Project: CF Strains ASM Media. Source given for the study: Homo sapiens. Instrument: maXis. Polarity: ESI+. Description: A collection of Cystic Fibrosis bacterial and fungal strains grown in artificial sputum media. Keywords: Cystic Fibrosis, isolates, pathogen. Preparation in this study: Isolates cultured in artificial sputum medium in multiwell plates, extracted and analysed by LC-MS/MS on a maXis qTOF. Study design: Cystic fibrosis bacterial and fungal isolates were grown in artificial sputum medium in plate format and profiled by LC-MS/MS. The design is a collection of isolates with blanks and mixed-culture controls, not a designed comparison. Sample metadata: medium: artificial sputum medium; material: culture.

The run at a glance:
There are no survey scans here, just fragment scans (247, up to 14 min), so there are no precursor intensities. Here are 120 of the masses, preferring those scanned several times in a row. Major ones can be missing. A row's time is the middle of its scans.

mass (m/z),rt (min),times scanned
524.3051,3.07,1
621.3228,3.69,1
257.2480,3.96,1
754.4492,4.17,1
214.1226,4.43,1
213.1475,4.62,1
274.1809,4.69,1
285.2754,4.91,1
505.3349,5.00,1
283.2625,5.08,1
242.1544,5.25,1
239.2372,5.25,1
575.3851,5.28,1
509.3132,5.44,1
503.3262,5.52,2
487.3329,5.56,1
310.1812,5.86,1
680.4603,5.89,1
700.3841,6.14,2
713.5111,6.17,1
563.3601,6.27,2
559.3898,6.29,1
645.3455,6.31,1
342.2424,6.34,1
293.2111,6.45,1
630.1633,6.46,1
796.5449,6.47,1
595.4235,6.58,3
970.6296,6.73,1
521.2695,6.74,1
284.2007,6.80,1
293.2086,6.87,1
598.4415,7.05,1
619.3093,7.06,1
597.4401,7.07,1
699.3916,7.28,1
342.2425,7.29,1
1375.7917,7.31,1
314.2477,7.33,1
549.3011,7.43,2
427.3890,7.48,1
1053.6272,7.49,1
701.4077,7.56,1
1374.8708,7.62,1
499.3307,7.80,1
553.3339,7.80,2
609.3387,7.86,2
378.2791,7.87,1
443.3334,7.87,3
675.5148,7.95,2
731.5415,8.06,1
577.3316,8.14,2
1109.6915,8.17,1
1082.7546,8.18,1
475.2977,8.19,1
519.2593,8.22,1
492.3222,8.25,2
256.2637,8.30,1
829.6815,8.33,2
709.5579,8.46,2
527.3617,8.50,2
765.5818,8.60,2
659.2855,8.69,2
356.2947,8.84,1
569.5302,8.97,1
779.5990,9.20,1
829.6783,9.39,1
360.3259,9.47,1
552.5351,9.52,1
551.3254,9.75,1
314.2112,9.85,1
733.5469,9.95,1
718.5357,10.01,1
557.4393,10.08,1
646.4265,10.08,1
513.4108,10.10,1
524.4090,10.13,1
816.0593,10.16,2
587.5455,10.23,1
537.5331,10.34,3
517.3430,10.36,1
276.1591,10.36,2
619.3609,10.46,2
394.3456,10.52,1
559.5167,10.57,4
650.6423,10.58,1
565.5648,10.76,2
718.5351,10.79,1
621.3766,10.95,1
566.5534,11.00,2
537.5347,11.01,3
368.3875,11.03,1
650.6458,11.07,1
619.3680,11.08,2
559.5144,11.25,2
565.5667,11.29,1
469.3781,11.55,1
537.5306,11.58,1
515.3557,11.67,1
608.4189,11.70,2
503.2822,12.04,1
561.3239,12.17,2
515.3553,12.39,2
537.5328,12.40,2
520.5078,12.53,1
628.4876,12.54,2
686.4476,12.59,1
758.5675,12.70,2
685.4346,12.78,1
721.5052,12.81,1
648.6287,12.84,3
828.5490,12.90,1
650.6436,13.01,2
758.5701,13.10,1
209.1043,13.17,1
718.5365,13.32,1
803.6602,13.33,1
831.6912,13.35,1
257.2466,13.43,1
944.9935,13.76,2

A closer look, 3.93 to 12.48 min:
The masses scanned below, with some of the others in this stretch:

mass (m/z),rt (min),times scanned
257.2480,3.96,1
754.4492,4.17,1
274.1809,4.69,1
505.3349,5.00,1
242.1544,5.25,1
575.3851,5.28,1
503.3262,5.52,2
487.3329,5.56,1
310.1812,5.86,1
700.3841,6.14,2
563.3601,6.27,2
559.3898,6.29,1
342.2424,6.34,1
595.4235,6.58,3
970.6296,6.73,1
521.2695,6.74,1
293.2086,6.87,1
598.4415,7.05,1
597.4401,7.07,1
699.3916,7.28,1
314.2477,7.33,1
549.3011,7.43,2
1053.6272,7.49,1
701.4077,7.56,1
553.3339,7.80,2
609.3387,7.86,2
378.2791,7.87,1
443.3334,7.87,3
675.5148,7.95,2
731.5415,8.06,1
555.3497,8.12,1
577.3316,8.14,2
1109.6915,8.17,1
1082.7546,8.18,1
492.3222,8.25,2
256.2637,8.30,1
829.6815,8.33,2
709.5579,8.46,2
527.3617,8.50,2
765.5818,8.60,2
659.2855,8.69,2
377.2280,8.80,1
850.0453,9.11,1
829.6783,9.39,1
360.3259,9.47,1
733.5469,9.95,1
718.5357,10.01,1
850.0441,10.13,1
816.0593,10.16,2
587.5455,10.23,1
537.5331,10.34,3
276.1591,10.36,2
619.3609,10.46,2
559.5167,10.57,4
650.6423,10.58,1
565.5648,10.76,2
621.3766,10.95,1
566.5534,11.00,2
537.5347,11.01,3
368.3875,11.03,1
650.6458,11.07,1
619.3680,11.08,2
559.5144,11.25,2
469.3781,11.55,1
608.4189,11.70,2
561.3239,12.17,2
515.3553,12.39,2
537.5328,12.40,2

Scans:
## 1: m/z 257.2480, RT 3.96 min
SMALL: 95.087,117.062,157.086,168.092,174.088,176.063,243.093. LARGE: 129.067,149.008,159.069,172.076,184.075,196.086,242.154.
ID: No formula scored well. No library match.

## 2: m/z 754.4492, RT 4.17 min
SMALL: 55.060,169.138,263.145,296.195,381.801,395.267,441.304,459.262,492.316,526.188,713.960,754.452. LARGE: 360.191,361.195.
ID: Likely formula C39H59N7O8 ([M+H]+, ion C39H60N7O8+). This scan alone may not settle the call.
Ranked candidates for C39H59N7O8 [M+H]+: CC(C)C(N)C(=O)N1CCCC1C(=O)NC(C(=O)NC(C(=O)N1CCCC1C(=O)N1CCCC1C(=O)NC(Cc1ccccc1)C(=O)O)C(C)C)C(C)C (in silico): 0.15 | not listed: 0.85

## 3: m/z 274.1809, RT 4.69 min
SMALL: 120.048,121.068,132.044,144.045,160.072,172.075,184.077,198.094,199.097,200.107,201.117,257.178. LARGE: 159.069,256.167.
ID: Likely formula C17H23NO2 ([M+H]+, ion C17H24NO2+).
Ranked candidates for C17H23NO2 [M+H]+: 2-(8-hydroxyoctyl)-1H-quinolin-4-one, O=c1cc(CCCCCCCCO)[nH]c2ccccc12: 0.19 | 2-heptyl-3-(hydroxymethyl)-1H-quinolin-4-one, CCCCCCCc1[nH]c2ccccc2c(=O)c1CO: 0.03 | not listed: 0.78
Peak formulas, by exact mass: m/z 132.044 C8H6NO+ | m/z 144.045 C9H6NO+ | m/z 172.075 C11H10NO+ | m/z 200.107 C13H14NO+ (loss of C4H10O)

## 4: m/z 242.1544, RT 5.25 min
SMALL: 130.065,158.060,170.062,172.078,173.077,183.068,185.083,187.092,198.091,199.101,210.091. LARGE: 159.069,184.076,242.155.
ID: Ranked ion formulas (unconfirmed): C16H20NO+, score 0.89. If right, neutral C16H19NO, [M+H]+. If C16H20NO+: fragments: 198.091 C13H12NO+, 184.076 C12H10NO+, 158.060 C10H8NO+, 130.065 C9H8N+. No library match.

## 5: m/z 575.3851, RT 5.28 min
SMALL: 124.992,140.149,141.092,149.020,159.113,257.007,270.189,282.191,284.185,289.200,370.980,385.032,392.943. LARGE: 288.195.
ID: Ion formula probably C36H51N2O4+. Another ion of the same compound would help confirm this.
Peak formulas, by exact mass: m/z 141.092 C8H13O2+ | m/z 159.113 C7H15N2O2+ | m/z 284.185 C15H26NO4+ | m/z 288.195 C18H26NO2+

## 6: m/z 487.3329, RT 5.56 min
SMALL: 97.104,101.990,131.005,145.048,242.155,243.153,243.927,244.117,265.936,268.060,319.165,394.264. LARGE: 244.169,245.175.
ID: Ion formula probably C32H43N2O2+.
Peak formulas, by exact mass: m/z 242.155 C16H20NO+ | m/z 244.169 C16H22NO+

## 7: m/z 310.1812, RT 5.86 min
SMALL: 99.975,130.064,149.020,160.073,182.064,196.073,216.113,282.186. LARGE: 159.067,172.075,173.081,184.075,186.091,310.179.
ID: Losses from the precursor: CO to 282.186. Ranked ion formulas (unconfirmed): C20H24NO2+, score 0.92. If C20H24NO2+: assigned product ions: 282.186 C19H24NO+, 186.091 C12H12NO+, 184.075 C12H10NO+, 172.075 C11H10NO+, 130.064 C9H8N+. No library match.

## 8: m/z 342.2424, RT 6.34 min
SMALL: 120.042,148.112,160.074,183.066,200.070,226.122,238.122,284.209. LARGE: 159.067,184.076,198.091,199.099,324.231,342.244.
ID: Losses from the precursor: H2O to 324.231. No formula scored well. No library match.

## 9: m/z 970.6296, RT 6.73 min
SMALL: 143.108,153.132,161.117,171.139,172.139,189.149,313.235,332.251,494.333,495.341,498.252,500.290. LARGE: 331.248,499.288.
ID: Ion formula probably C48H92NO18+. Another ion of the same compound would help confirm this.
Peak formulas, by exact mass: m/z 143.108 C8H15O2+ | m/z 161.117 C8H17O3+ | m/z 171.139 C10H19O2+ | m/z 189.149 C10H21O3+ | m/z 331.248 C18H35O5+ | m/z 494.333 C24H48NO9+

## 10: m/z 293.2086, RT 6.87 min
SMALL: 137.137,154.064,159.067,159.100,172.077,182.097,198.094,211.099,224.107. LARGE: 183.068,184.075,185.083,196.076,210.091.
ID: No formula scored well. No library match.

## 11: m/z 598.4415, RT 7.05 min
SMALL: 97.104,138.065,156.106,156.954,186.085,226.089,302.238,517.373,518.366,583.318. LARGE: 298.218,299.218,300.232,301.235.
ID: Ion formula probably C40H57N2O2+. What was isolated is the M+1 isotope of that ion.

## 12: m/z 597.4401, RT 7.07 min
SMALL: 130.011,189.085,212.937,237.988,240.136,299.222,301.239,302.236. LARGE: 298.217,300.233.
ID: Ion formula probably C40H57N2O2+.
Ranked candidates for C40H56N2O2 [M+H]+: CC1CC(=O)C=C2CCC3C4CCC(=NN=C5CCC6C7CCC8=CC(=O)CC(C)C8(C)C7CCC56C)C4(C)CCC3C21C: 0.38 | CCCCc1cc(C23CC4CC(C2)CC(C25CC6CC(CCCC)(CC(c7ccc(O)c(N)c7)(C6)C2)C5)(C4)C3)cc(N)c1O: 0.10 | CCCCC12CC3CC(c4ccc(O)c(N)c4)(C1)CC(C14CC5CC(CCCC)(CC(c6ccc(O)c(N)c6)(C5)C1)C4)(C3)C2: 0.03 | not listed: 0.49
Peak formulas, by exact mass: m/z 298.217 C20H28NO+ | m/z 300.233 C20H30NO+

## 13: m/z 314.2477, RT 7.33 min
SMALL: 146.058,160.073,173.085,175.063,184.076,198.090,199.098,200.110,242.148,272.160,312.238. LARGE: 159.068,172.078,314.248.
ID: Ion formula probably C21H32NO+.

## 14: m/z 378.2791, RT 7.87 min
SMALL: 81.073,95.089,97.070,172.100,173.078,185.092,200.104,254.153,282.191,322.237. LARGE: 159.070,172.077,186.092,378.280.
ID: Ion formula probably C26H36NO+.

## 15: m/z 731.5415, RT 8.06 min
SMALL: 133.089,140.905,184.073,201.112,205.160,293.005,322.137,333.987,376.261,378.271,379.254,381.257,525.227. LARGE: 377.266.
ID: Ion formula probably C42H76NaO8+. This scan alone may not settle the call.
Peak formulas, by exact mass: m/z 201.112 C10H17O4+ | m/z 205.160 C14H21O+

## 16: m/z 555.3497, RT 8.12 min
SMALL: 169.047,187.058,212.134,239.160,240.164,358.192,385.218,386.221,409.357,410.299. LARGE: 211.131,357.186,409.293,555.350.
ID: [M+Na]+ of C28H52O9; a weak lead is CCCCCCCCCC(CC(=O)O)OC(=O)CC(CCCCCCC)OC1OC(C)C(O)C(O)C1O or something close to it. Class: Fatty Acyls.
Ranked candidates for C28H52O9 [M+Na]+: CCCCCCCCCC(CC(=O)O)OC(=O)CC(CCCCCCC)OC1OC(C)C(O)C(O)C1O: 0.40 | CCCCCCCCCC(CC(=O)OC(CCCCCCC)CC(=O)O)OC1OC(C)C(O)C(O)C1O: 0.15 | not listed: 0.45
Peak formulas, by exact mass: m/z 169.047 C6H10NaO4+ | m/z 187.058 C6H12NaO5+ | m/z 211.131 C10H20NaO3+ | m/z 239.160 C12H24NaO3+ | m/z 357.186 C16H30NaO7+ | m/z 385.218 C18H34NaO7+ | m/z 409.293 C22H42NaO5+ | m/z 555.350 C28H52NaO9+ (precursor)

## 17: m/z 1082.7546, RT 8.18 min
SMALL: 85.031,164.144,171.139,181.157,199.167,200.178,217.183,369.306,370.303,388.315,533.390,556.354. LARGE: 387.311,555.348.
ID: Appears at about the same time as scan 16, and the two masses fit one molecule, C28H52O9, as [M+Na]+ there and [2M+NH4]+ here. The ion is then C56H108NO18+.

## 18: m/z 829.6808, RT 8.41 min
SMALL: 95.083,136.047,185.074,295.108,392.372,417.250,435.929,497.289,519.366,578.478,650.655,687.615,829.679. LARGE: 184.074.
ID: Ion formula probably C47H94N2O7P+.
Peak formulas, by exact mass: m/z 184.074 C5H15NO4P+ | m/z 417.250 C20H38N2O5P+ | m/z 650.655 C46H84N+ | m/z 829.679 C47H94N2O7P+ (precursor)

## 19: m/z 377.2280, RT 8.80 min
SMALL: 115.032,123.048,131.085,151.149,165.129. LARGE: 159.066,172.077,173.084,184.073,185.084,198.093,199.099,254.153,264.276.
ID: Fragments with one fitting formula: 165.129 C11H17O+, 151.149 C11H19+. No formula scored well. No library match.

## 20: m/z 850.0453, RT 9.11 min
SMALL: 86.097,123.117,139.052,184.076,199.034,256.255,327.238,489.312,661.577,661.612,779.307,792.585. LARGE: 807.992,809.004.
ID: Fragments with one fitting formula: 123.117 C9H15+, 86.097 C5H12N+. No formula scored well. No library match.

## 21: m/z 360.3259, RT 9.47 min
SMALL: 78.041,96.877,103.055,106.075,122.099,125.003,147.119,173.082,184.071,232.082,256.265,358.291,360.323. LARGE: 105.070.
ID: [M+H]+ of C24H41NO; a weak lead is C16 0 N-Acyl 2-phenylethylamine, CCCCCCCCCCCCCCCC(=O)NCCc1ccccc1 or something close to it. This scan alone may not settle the call.
Ranked candidates for C24H41NO [M+H]+: C16 0 N-Acyl 2-phenylethylamine, CCCCCCCCCCCCCCCC(=O)NCCc1ccccc1: 0.12 | N-[(4-methylphenyl)methyl]hexadecanamide, CCCCCCCCCCCCCCCC(=O)NCc1ccc(C)cc1: 0.06 | not listed: 0.82
Peak formulas, by exact mass: m/z 103.055 C8H7+ | m/z 105.070 C8H9+ | m/z 256.265 C16H34NO+ | m/z 360.323 C24H42NO+ (precursor)

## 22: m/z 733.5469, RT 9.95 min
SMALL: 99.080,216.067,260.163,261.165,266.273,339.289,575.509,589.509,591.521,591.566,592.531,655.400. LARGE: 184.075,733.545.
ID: Ion formula probably C39H78N2O8P+.
Peak formulas, by exact mass: m/z 99.080 C6H11O+ | m/z 216.067 C12H10NO3+ | m/z 260.163 C16H22NO2+ | m/z 261.165 C20H21+ | m/z 339.289 C21H39O3+ | m/z 592.531 C37H70NO4+ | m/z 733.545 C39H78N2O8P+ (precursor)

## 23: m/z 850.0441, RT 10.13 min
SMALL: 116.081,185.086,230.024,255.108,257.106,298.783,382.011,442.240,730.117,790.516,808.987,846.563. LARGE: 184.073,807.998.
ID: Losses from the precursor: C3H6 to 807.998. Fragments with one fitting formula: 116.081 C4H10N3O+. No formula scored well. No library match.

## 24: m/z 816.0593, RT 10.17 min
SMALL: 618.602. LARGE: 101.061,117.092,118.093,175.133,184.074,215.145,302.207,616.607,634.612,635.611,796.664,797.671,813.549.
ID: Fragments with one fitting formula: 117.092 C6H13O2+, 101.061 C5H9O2+. No formula scored well. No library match.

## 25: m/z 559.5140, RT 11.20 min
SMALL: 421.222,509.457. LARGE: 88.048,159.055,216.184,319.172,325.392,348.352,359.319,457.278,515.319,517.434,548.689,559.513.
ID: Ion formula probably C34H68N2NaO2+. Another ion of the same compound would help confirm this.

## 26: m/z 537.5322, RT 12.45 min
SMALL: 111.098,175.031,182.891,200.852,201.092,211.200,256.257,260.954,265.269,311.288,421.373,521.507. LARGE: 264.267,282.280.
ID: Ranked ion formulas (unconfirmed): C34H69N2O2+, score 0.09. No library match.

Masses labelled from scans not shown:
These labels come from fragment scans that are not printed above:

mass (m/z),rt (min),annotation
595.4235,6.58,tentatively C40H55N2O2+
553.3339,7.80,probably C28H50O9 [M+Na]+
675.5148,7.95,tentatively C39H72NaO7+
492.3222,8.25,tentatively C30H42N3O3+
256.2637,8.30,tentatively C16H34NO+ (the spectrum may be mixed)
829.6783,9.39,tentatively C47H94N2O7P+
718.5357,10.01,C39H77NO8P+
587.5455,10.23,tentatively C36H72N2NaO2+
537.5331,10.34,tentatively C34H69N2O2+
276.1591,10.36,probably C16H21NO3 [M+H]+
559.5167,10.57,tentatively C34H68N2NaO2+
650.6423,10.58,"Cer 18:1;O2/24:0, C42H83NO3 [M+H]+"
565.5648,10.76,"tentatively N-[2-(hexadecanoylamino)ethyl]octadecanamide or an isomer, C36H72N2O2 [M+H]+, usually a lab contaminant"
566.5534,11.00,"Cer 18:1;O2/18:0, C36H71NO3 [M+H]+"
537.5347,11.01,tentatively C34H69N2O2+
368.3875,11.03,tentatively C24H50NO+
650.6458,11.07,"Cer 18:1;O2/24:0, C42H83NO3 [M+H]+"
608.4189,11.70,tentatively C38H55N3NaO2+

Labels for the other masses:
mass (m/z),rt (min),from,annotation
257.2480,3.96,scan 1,unassigned
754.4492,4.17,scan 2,probably C39H59N7O8 [M+H]+
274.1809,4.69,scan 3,probably C17H23NO2 [M+H]+
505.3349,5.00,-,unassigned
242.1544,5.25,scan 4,unassigned
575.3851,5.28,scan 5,tentatively C36H51N2O4+
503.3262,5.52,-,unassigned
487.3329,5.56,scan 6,tentatively C32H43N2O2+
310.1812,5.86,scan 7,unassigned
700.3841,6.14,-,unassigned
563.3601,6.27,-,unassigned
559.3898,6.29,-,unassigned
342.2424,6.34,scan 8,unassigned
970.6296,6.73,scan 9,tentatively C48H92NO18+
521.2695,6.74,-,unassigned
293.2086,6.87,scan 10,unassigned
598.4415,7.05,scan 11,perhaps an isotope peak of C40H57N2O2+
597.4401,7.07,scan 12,tentatively C40H57N2O2+
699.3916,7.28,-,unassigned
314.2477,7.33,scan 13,tentatively C21H32NO+
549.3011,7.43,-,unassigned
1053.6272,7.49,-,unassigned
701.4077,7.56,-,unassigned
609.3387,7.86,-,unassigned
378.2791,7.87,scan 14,tentatively C26H36NO+
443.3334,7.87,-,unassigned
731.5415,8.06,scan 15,tentatively C42H76NaO8+
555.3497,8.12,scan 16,"tentatively CCCCCCCCCC(CC(=O)O)OC(=O)CC(CCCCCCC)OC1OC(C)C(O)C(O)C1O or an isomer, C28H52O9 [M+Na]+"
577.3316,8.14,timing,probably [M+2Na-H]+ of the molecule that gives 555.3497 (C28H52O9)
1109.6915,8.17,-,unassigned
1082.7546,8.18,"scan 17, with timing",probably [2M+NH4]+ of the molecule that gives 555.3497 (C28H52O9)
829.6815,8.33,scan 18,tentatively C47H94N2O7P+
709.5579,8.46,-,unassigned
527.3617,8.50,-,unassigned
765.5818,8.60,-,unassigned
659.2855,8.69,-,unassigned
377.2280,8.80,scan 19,unassigned
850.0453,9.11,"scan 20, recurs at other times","unassigned (perhaps background, or a peak's tail)"
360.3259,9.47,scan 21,"tentatively C16 0 N-Acyl 2-phenylethylamine or an isomer, C24H41NO [M+H]+"
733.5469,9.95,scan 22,tentatively C39H78N2O8P+
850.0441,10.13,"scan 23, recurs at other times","unassigned (perhaps background, or a peak's tail)"
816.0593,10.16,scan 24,unassigned
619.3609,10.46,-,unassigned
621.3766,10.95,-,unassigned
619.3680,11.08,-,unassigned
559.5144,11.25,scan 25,tentatively C34H68N2NaO2+
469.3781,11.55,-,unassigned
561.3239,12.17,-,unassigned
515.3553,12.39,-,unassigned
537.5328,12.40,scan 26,unassigned

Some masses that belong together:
- At 8.12 min, 3 masses probably come from one molecule, tentatively CCCCCCCCCC(CC(=O)O)OC(=O)CC(CCCCCCC)OC1OC(C)C(O)C(O)C1O or an isomer (C28H52O9): 555.3497 [M+Na]+, 577.3316 [M+2Na-H]+ and 1082.7546 [2M+NH4]+.